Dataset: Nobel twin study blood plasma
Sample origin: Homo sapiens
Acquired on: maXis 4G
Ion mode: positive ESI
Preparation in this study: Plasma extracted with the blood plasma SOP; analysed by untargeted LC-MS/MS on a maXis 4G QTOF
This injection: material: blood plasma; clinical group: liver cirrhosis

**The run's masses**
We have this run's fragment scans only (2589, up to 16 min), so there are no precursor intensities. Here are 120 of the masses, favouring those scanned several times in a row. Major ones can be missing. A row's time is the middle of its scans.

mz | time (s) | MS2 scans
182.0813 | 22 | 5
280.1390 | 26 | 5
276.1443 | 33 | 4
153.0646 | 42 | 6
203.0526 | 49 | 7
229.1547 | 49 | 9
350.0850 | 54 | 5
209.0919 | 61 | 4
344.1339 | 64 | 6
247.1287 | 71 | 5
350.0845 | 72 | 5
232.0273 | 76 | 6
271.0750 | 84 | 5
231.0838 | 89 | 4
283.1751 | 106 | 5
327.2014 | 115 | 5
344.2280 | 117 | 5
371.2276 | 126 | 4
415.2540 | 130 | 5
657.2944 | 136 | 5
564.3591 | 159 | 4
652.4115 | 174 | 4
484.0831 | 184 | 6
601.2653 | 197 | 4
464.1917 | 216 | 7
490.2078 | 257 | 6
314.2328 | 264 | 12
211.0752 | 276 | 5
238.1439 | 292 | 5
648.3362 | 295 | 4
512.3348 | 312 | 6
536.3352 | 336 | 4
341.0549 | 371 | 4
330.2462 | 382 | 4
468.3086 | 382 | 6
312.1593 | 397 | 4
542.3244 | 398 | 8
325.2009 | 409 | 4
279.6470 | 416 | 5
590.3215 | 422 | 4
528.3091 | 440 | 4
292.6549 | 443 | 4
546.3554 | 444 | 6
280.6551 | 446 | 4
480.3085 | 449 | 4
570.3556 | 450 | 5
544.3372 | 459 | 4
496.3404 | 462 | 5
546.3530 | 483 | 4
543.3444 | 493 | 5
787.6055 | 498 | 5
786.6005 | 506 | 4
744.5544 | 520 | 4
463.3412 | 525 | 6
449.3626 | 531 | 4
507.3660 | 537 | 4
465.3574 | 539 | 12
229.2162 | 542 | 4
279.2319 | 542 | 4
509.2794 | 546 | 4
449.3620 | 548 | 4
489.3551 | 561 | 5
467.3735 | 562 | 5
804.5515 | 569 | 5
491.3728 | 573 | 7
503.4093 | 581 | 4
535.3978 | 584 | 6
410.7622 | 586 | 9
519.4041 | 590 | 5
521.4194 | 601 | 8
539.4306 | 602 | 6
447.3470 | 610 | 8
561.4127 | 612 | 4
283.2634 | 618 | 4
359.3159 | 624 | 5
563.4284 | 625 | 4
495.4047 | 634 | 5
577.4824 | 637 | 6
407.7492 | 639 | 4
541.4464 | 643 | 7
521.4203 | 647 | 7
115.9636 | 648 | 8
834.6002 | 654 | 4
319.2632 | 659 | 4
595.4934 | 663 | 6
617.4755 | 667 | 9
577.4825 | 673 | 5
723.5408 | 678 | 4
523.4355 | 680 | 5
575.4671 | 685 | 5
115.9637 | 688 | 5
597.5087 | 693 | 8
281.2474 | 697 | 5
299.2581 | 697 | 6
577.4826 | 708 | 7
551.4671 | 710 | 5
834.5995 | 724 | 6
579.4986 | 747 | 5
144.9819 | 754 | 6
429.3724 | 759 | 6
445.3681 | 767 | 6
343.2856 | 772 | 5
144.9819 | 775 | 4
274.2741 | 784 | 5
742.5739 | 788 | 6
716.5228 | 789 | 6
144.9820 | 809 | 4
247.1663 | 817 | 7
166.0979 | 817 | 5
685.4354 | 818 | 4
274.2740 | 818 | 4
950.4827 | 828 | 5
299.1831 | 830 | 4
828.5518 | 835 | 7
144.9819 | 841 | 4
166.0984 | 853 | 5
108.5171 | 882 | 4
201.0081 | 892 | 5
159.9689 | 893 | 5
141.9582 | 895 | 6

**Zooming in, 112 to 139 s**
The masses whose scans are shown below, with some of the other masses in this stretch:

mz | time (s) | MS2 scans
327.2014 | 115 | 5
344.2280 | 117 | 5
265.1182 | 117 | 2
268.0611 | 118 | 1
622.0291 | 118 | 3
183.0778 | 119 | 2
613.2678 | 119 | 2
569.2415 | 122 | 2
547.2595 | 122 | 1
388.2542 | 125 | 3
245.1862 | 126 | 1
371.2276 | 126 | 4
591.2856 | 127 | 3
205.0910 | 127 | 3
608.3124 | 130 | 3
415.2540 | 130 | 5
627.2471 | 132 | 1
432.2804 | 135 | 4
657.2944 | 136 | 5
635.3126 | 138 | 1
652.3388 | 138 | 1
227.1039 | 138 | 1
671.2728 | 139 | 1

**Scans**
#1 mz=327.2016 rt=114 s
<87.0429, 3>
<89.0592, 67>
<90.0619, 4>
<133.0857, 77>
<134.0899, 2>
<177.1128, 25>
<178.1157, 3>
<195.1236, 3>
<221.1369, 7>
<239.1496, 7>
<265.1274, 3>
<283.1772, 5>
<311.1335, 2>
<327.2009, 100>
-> Tentatively heptaethylene glycol, OCCOCCOCCOCCOCCOCCOCCO (C14H30O8, [M+H]+). Class: Organooxygen compounds.
Peak formulas, by exact mass:
- 87.0429 C4H7O2+
- 89.0592 C4H9O2+
- 133.0857 C6H13O3+ (C8H18O5 lost)
- 221.1369 C10H21O5+ (C4H10O3 lost)
- 265.1274 C11H21O7+
- 327.2009 C14H31O8+ precursor
Candidates for C14H30O8 [M+H]+, with the chance of each:
- heptaethylene glycol, OCCOCCOCCOCCOCCOCCOCCO (56%)
- other (44%)

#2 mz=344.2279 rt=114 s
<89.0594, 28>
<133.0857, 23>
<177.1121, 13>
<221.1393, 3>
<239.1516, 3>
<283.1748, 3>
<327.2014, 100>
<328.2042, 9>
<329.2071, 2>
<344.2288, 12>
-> Appears at about the same time as scan 1, and together they fit one molecule, C14H30O8, as [M+H]+ there and [M+NH4]+ here. C14H30O8, seen as [M+NH4]+; assigned to heptaethylene glycol, OCCOCCOCCOCCOCCOCCOCCO.
Peak formulas, by exact mass:
- 89.0594 C4H9O2+ from *CCOCCO
- 133.0857 C6H13O3+ from *CCOCCOCCO
- 177.1121 C8H17O4+ from *CCOCCOCCOCCO
- 327.2014 C14H31O8+ (NH3 lost)
- 344.2288 C14H34NO8+ precursor
Candidates for C14H30O8 [M+NH4]+, with the chance of each:
- heptaethylene glycol, OCCOCCOCCOCCOCCOCCOCCO (97%)
- other (3%)

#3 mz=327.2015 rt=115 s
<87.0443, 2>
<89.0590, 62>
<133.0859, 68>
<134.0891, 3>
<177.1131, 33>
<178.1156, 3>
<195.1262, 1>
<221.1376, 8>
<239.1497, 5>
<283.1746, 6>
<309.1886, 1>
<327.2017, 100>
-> Comes out with scan 2, and together they fit one molecule, C14H30O8, as [M+NH4]+ there and [M+H]+ here. Tentatively heptaethylene glycol, OCCOCCOCCOCCOCCOCCOCCO (C14H30O8, [M+H]+).
Peak formulas, by exact mass:
- 89.0590 C4H9O2+
- 133.0859 C6H13O3+ (C8H18O5 lost)
- 221.1376 C10H21O5+ (C4H10O3 lost)
- 283.1746 C12H27O7+ (C2H4O lost)
- 327.2017 C14H31O8+ precursor
Candidates for C14H30O8 [M+H]+, with the chance of each:
- heptaethylene glycol, OCCOCCOCCOCCOCCOCCOCCO (56%)
- other (44%)

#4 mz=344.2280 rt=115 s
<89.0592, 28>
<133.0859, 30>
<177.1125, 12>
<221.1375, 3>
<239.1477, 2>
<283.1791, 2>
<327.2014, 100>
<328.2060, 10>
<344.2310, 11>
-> Elutes with scan 1, and the two masses fit one molecule, C14H30O8, as [M+H]+ there and [M+NH4]+ here. C14H30O8, seen as [M+NH4]+; assigned to heptaethylene glycol, OCCOCCOCCOCCOCCOCCOCCO.
Peak formulas, by exact mass:
- 89.0592 C4H9O2+ from *CCOCCO
- 133.0859 C6H13O3+ from *CCOCCOCCO
- 177.1125 C8H17O4+ from *CCOCCOCCOCCO
- 327.2014 C14H31O8+ (NH3 lost)
- 344.2310 C14H34NO8+ precursor
Candidates for C14H30O8 [M+NH4]+, with the chance of each:
- heptaethylene glycol, OCCOCCOCCOCCOCCOCCOCCO (97%)
- other (3%)

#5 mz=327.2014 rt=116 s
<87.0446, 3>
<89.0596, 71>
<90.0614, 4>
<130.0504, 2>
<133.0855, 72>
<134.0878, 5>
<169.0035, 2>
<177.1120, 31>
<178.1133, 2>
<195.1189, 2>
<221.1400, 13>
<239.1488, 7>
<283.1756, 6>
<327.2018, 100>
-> Appears at about the same time as scan 2, and the two masses fit one molecule, C14H30O8, as [M+NH4]+ there and [M+H]+ here. Tentatively heptaethylene glycol, OCCOCCOCCOCCOCCOCCOCCO (C14H30O8, [M+H]+).
Peak formulas, by exact mass:
- 89.0596 C4H9O2+
- 133.0855 C6H13O3+ (C8H18O5 lost)
- 177.1120 C8H17O4+ (C6H14O4 lost)
- 239.1488 C10H23O6+ (C4H8O2 lost)
- 327.2018 C14H31O8+ precursor
Candidates for C14H30O8 [M+H]+, with the chance of each:
- heptaethylene glycol, OCCOCCOCCOCCOCCOCCOCCO (56%)
- other (44%)

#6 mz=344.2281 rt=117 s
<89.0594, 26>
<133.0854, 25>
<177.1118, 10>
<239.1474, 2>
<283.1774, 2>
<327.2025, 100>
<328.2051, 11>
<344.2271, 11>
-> Comes out with scan 1, and the two masses fit one molecule, C14H30O8, as [M+H]+ there and [M+NH4]+ here. The ion is then C14H34NO8+.

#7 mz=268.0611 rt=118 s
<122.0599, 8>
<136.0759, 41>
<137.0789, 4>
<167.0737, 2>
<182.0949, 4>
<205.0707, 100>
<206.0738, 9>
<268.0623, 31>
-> [M+H]+ of C10H12F3NO2S, probably Cc1c(OCC(F)(F)F)ccnc1CS(C)=O. Class: Pyridines and derivatives.
Peak formulas, by exact mass:
- 122.0599 C7H8NO+ (C3H5F3OS lost)
- 205.0707 C9H10F3NO+•
- 268.0623 C10H13F3NO2S+ precursor
Candidates for C10H12F3NO2S [M+H]+, with the chance of each:
- Cc1c(OCC(F)(F)F)ccnc1CS(C)=O (79%)
- other (21%)

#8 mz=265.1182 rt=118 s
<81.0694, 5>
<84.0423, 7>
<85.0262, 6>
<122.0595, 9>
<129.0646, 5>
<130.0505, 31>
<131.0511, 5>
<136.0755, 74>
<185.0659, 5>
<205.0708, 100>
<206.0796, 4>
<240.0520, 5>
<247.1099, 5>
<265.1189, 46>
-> Ion C13H17N2O4+, likely [M+H]+ of C13H16N2O4; structure open.
Peak formulas, by exact mass:
- 81.0694 C6H9+ (C7H8N2O4 lost)
- 122.0595 C7H8NO+ (C6H9NO3 lost)
- 129.0646 C5H9N2O2+ (C8H8O2 lost)
- 130.0505 C5H8NO3+ (C8H9NO lost)
- 136.0755 C8H10NO+ (C5H7NO3 lost)
- 265.1189 C13H17N2O4+ precursor
Candidates for C13H16N2O4 [M+H]+, with the chance of each:
- Phenylacetylglutamine, NC(=O)CCC(NC(=O)Cc1ccccc1)C(=O)O (15%)
- other (85%)

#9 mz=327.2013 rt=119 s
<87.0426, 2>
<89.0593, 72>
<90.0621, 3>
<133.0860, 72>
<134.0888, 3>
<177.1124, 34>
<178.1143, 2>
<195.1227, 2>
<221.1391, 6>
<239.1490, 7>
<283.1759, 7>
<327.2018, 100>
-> Elutes with scan 2, and together they fit one molecule, C14H30O8, as [M+NH4]+ there and [M+H]+ here. Tentatively heptaethylene glycol, OCCOCCOCCOCCOCCOCCOCCO (C14H30O8, [M+H]+). Class: Organooxygen compounds.
Peak formulas, by exact mass:
- 89.0593 C4H9O2+
- 133.0860 C6H13O3+ (C8H18O5 lost)
- 177.1124 C8H17O4+ (C6H14O4 lost)
- 239.1490 C10H23O6+ (C4H8O2 lost)
- 327.2018 C14H31O8+ precursor
Candidates for C14H30O8 [M+H]+, with the chance of each:
- heptaethylene glycol, OCCOCCOCCOCCOCCOCCOCCO (56%)
- other (44%)

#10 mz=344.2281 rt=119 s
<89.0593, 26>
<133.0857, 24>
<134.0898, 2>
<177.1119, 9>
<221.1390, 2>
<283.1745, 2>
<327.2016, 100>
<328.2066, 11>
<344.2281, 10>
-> Appears at about the same time as scan 1, and the two masses fit one molecule, C14H30O8, as [M+H]+ there and [M+NH4]+ here. C14H30O8, seen as [M+NH4]+; assigned to heptaethylene glycol, OCCOCCOCCOCCOCCOCCOCCO. Class: Organooxygen compounds.
Peak formulas, by exact mass:
- 89.0593 C4H9O2+ from *CCOCCO
- 133.0857 C6H13O3+ from *CCOCCOCCO
- 177.1119 C8H17O4+ from *CCOCCOCCOCCO
- 327.2016 C14H31O8+ (NH3 lost)
- 344.2281 C14H34NO8+ precursor
Candidates for C14H30O8 [M+NH4]+, with the chance of each:
- heptaethylene glycol, OCCOCCOCCOCCOCCOCCOCCO (97%)
- other (3%)

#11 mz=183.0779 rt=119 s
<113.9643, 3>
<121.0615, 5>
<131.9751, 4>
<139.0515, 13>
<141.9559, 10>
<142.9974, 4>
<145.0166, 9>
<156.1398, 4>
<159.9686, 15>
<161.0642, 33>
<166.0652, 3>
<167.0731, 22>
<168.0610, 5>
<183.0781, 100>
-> Best ion formula, uncertain: C11H12NaO+. Another ion of the same compound would help confirm this.

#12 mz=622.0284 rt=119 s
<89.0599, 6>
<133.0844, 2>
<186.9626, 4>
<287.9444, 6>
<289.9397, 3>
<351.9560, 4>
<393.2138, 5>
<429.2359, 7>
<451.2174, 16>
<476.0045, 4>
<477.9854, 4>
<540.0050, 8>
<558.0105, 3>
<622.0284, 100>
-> Mass differences fit CH2O2 + H2O to 558.0105. Small ions: 89.0599 C4H9O2+. Possible markers: 89.0599 (polyethylene glycol unit).

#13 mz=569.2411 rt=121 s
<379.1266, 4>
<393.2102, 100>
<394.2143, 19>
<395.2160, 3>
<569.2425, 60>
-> Ion C22H42NaO15+, likely [M+Na]+ of C22H42O15; structure open.
Peak formulas, by exact mass:
- 393.2102 C18H33O9+ (C4H9NaO6 lost)
- 569.2425 C22H42NaO15+ precursor
Candidates for C22H42O15 [M+Na]+, with the chance of each:
- O=C(O)C1OC(OCCOCCOCCOCCOCCOCCOCCOCCO)C(O)C(O)C1O (in silico) (15%)
- other (85%)

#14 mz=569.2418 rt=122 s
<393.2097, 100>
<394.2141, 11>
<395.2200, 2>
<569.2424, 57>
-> Ion C22H42NaO15+, likely [M+Na]+ of C22H42O15; structure open.
Peak formulas, by exact mass:
- 393.2097 C16H34NaO9+ (C6H8O6 lost)
- 569.2424 C22H42NaO15+ precursor
Candidates for C22H42O15 [M+Na]+, with the chance of each:
- O=C(O)C1OC(OCCOCCOCCOCCOCCOCCOCCOCCO)C(O)C(O)C1O (in silico) (15%)
- other (85%)

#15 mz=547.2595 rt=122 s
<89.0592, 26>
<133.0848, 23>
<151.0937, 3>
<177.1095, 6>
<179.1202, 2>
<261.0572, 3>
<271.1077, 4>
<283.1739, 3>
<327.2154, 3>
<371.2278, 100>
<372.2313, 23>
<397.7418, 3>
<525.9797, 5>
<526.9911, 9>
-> Comes out with scan 13, and the two masses fit one molecule, C22H42O15, as [M+Na]+ there and [M+H]+ here. The ion is then C22H43O15+.
Peak formulas, by exact mass:
- 89.0592 C4H9O2+
- 133.0848 C6H13O3+
- 371.2278 C16H35O9+ (C6H8O6 lost)

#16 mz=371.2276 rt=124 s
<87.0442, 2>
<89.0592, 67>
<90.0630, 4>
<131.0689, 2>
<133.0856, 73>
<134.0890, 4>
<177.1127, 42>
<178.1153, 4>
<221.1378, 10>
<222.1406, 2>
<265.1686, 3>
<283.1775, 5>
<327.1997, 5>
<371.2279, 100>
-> The ion is C16H35O9+. A better scan would help confirm this.
Peak formulas, by exact mass:
- 89.0592 C4H9O2+
- 133.0856 C6H13O3+
- 177.1127 C8H17O4+ (C8H18O5 lost)
- 221.1378 C10H21O5+ (C6H14O4 lost)
- 327.1997 C14H31O8+ (C2H4O lost)
- 371.2279 C16H35O9+ precursor

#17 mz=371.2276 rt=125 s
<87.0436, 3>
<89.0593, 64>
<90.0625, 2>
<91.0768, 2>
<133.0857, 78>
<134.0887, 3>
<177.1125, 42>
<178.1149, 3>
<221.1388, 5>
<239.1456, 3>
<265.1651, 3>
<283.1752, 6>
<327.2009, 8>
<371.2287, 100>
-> C16H34O9, seen as [M+H]+; assigned to Octaethylene glycol, OCCOCCOCCOCCOCCOCCOCCOCCO. Class: Organooxygen compounds.
Peak formulas, by exact mass:
- 89.0593 C4H9O2+ from *CCOCCO
- 133.0857 C6H13O3+ from *CCOCCOCCO
- 177.1125 C8H17O4+ from *CCOCCOCCOCCO
- 221.1388 C10H21O5+ from *CCOCCOCCOCCOCCO
- 283.1752 C12H27O7+ from *OCCOCCOCCOCCOCCOCCO
- 327.2009 C14H31O8+ (C2H4O lost)
- 371.2287 C16H35O9+ precursor
Candidates for C16H34O9 [M+H]+, with the chance of each:
- Octaethylene glycol, OCCOCCOCCOCCOCCOCCOCCOCCO (90%)
- other (10%)

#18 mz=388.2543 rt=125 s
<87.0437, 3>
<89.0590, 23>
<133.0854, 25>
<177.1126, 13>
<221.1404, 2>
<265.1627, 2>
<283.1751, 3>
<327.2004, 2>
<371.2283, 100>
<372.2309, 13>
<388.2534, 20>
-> Comes out with scan 17, and the two masses fit one molecule, C16H34O9, as [M+H]+ there and [M+NH4]+ here. So this ion is probably C16H38NO9+.

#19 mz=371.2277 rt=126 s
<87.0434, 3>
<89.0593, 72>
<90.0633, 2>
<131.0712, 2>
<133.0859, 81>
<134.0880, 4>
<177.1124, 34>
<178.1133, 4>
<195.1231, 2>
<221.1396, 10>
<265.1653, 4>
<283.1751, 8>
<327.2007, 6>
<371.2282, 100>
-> C16H34O9, seen as [M+H]+; assigned to Octaethylene glycol, OCCOCCOCCOCCOCCOCCOCCOCCO.
Peak formulas, by exact mass:
- 87.0434 C4H7O2+
- 89.0593 C4H9O2+ from *CCOCCO
- 133.0859 C6H13O3+ from *CCOCCOCCO
- 177.1124 C8H17O4+ from *CCOCCOCCOCCO
- 283.1751 C12H27O7+ from *OCCOCCOCCOCCOCCOCCO
- 327.2007 C14H31O8+ (C2H4O lost)
- 371.2282 C16H35O9+ precursor
Candidates for C16H34O9 [M+H]+, with the chance of each:
- Octaethylene glycol, OCCOCCOCCOCCOCCOCCOCCOCCO (90%)
- other (10%)

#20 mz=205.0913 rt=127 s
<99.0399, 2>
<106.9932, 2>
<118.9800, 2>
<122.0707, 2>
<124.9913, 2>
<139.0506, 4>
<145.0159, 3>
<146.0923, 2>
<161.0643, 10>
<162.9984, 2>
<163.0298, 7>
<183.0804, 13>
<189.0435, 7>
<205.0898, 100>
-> Small ions: 146.0923 C5H12N3O2+.

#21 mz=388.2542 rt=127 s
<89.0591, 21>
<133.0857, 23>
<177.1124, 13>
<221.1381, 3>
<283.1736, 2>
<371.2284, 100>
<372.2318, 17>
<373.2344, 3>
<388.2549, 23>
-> Appears at about the same time as scan 17, and together they fit one molecule, C16H34O9, as [M+H]+ there and [M+NH4]+ here. That would make the ion C16H38NO9+.

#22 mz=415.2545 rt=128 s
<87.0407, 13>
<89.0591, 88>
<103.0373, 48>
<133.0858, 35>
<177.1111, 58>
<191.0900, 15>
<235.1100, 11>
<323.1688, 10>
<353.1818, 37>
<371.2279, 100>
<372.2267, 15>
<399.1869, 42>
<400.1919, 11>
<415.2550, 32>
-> Best ion formula, uncertain: C18H39O10+.

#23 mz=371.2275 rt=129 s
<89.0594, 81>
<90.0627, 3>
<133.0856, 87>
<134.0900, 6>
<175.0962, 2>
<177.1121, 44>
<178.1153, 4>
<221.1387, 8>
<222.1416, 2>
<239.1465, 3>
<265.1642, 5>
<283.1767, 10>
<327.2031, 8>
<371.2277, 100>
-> C16H34O9, seen as [M+H]+; assigned to Octaethylene glycol, OCCOCCOCCOCCOCCOCCOCCOCCO. Class: Organooxygen compounds.
Peak formulas, by exact mass:
- 89.0594 C4H9O2+ from *CCOCCO
- 133.0856 C6H13O3+ from *CCOCCOCCO
- 177.1121 C8H17O4+ from *CCOCCOCCOCCO
- 221.1387 C10H21O5+ from *CCOCCOCCOCCOCCO
- 265.1642 C12H25O6+ from *CCOCCOCCOCCOCCOCCO
- 371.2277 C16H35O9+ precursor
Candidates for C16H34O9 [M+H]+, with the chance of each:
- Octaethylene glycol, OCCOCCOCCOCCOCCOCCOCCOCCO (90%)
- other (10%)

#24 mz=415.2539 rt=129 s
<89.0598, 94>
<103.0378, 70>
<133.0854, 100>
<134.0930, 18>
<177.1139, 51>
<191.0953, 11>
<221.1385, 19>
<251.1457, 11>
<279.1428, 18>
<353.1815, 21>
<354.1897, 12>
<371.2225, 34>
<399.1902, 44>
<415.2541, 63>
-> [M+H]+ of C18H38O10, probably Nonaethylene glycol, OCCOCCOCCOCCOCCOCCOCCOCCOCCO.
Peak formulas, by exact mass:
- 89.0598 C4H9O2+ from *CCOCCO
- 103.0378 C4H7O3+
- 133.0854 C6H13O3+ from *CCOCCOCCO
- 221.1385 C10H21O5+ from *CCOCCOCCOCCOCCO
- 415.2541 C18H39O10+ precursor
Candidates for C18H38O10 [M+H]+, with the chance of each:
- Nonaethylene glycol, OCCOCCOCCOCCOCCOCCOCCOCCOCCO (82%)
- OCCOCCOCCOCC(COCCO)COCCOCCOCCO (5%)
- other (13%)

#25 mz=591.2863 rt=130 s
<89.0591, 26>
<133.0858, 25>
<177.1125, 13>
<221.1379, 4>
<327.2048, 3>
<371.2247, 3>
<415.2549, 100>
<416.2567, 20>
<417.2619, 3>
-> Small ions: 133.0858 C6H13O3+, 89.0591 C4H9O2+. Possible markers: 133.0858 (polyethylene glycol unit), 89.0591 (polyethylene glycol unit).

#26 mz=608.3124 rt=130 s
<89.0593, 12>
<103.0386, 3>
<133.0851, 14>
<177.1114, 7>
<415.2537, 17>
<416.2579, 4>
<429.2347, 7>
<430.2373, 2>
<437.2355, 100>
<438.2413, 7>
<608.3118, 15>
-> Small ions: 133.0851 C6H13O3+, 89.0593 C4H9O2+.

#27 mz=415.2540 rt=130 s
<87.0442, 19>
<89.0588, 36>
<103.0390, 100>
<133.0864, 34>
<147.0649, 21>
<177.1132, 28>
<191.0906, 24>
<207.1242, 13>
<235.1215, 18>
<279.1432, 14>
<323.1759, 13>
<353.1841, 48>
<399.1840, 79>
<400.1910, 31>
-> Tentatively Nonaethylene glycol, OCCOCCOCCOCCOCCOCCOCCOCCOCCO (C18H38O10, [M+H]+). A better scan would help confirm this.
Peak formulas, by exact mass:
- 87.0442 C4H7O2+
- 89.0588 C4H9O2+
- 103.0390 C4H7O3+
- 133.0864 C6H13O3+
- 147.0649 C6H11O4+
- 191.0906 C8H15O5+
Candidates for C18H38O10 [M+H]+, with the chance of each:
- Nonaethylene glycol, OCCOCCOCCOCCOCCOCCOCCOCCOCCO (59%)
- OCCOCCOCCOCCOCCOCC(O)CCC(CO)(CO)CO (5%)
- OCCOCCOCCOCC(COCCO)COCCOCCOCCO (4%)
- other (32%)

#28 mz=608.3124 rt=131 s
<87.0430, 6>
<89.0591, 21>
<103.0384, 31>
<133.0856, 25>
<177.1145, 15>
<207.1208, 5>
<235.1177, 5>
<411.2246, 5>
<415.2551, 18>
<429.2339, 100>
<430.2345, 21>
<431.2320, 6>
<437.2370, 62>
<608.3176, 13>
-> Small ions: 133.0856 C6H13O3+, 103.0384 C4H7O3+, 89.0591 C4H9O2+. Possible markers: 133.0856 (polyethylene glycol unit), 89.0591 (polyethylene glycol unit).

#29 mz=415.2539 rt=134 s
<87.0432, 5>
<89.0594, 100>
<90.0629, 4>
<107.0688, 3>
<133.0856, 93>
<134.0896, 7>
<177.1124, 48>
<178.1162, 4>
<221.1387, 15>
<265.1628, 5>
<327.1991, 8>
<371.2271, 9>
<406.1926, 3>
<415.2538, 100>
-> The ion is C18H39O10+. Class: Organooxygen compounds.
Peak formulas, by exact mass:
- 87.0432 C4H7O2+
- 89.0594 C4H9O2+
- 133.0856 C6H13O3+
- 177.1124 C8H17O4+
- 221.1387 C10H21O5+ (C8H18O5 lost)
- 371.2271 C16H35O9+ (C2H4O lost)
- 415.2538 C18H39O10+ precursor

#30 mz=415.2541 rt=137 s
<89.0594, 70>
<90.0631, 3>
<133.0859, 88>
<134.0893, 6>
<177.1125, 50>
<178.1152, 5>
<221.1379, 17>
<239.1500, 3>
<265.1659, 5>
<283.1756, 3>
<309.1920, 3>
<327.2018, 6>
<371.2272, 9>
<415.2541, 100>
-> The ion is C18H39O10+. Class: Organooxygen compounds.
Peak formulas, by exact mass:
- 89.0594 C4H9O2+
- 133.0859 C6H13O3+
- 177.1125 C8H17O4+
- 221.1379 C10H21O5+ (C8H18O5 lost)
- 371.2272 C16H35O9+ (C2H4O lost)
- 415.2541 C18H39O10+ precursor

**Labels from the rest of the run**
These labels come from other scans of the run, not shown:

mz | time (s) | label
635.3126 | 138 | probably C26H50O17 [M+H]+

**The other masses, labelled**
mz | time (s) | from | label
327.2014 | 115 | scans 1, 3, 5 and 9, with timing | probably [M+H]+ of the molecule that gives 344.2280 (heptaethylene glycol), usually a lab contaminant
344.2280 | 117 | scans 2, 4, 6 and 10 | heptaethylene glycol, C14H30O8 [M+NH4]+, usually a lab contaminant
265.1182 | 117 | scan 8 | probably C13H16N2O4 [M+H]+
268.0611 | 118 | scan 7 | likely Cc1c(OCC(F)(F)F)ccnc1CS(C)=O, C10H12F3NO2S [M+H]+
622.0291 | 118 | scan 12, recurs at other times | no label (perhaps background, or a peak's tail)
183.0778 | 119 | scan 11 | tentatively C11H12NaO+, in a PEG-type series, so probably a contaminant
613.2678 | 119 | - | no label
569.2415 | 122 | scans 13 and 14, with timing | probably [M+Na]+ of the molecule that gives 547.2595 (C22H42O15)
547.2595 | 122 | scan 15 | probably C22H42O15 [M+H]+
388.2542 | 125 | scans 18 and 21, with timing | probably [M+NH4]+ of the molecule that gives 371.2276 (Octaethylene glycol), usually a lab contaminant
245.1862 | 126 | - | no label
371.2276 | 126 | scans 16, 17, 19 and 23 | Octaethylene glycol, C16H34O9 [M+H]+, usually a lab contaminant
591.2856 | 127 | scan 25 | no label
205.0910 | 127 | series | probably an ethoxylated polymer, in a series 44.026 Da apart in neutral mass
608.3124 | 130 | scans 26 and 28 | no label
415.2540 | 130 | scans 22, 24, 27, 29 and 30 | likely Nonaethylene glycol, C18H38O10 [M+H]+, usually a lab contaminant
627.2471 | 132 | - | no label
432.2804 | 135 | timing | probably [M+NH4]+ of the molecule that gives 415.2540 (likely Nonaethylene glycol), usually a lab contaminant
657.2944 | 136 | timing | probably [M+Na]+ of the molecule that gives 635.3126 (C26H50O17)
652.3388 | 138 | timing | probably [M+NH4]+ of the molecule that gives 635.3126 (C26H50O17)
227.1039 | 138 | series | probably an ethoxylated polymer, in a series 44.026 Da apart in neutral mass
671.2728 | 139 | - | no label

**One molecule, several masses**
- At 117 s, 2 masses probably come from one molecule, heptaethylene glycol (C14H30O8), usually a lab contaminant: 344.2280 [M+NH4]+ and 327.2014 [M+H]+.
- At 122 s, 2 masses probably come from one molecule, C22H42O15: 547.2595 [M+H]+ and 569.2415 [M+Na]+.
- At 126 s, 2 masses probably come from one molecule, Octaethylene glycol (C16H34O9), usually a lab contaminant: 371.2276 [M+H]+ and 388.2542 [M+NH4]+.
- At 130 s, 2 masses probably come from one molecule, likely Nonaethylene glycol (C18H38O10), usually a lab contaminant: 415.2540 [M+H]+ and 432.2804 [M+NH4]+.
- At 138 s, 3 masses probably come from one molecule, C26H50O17: 635.3126 [M+H]+, 657.2944 [M+Na]+ and 652.3388 [M+NH4]+.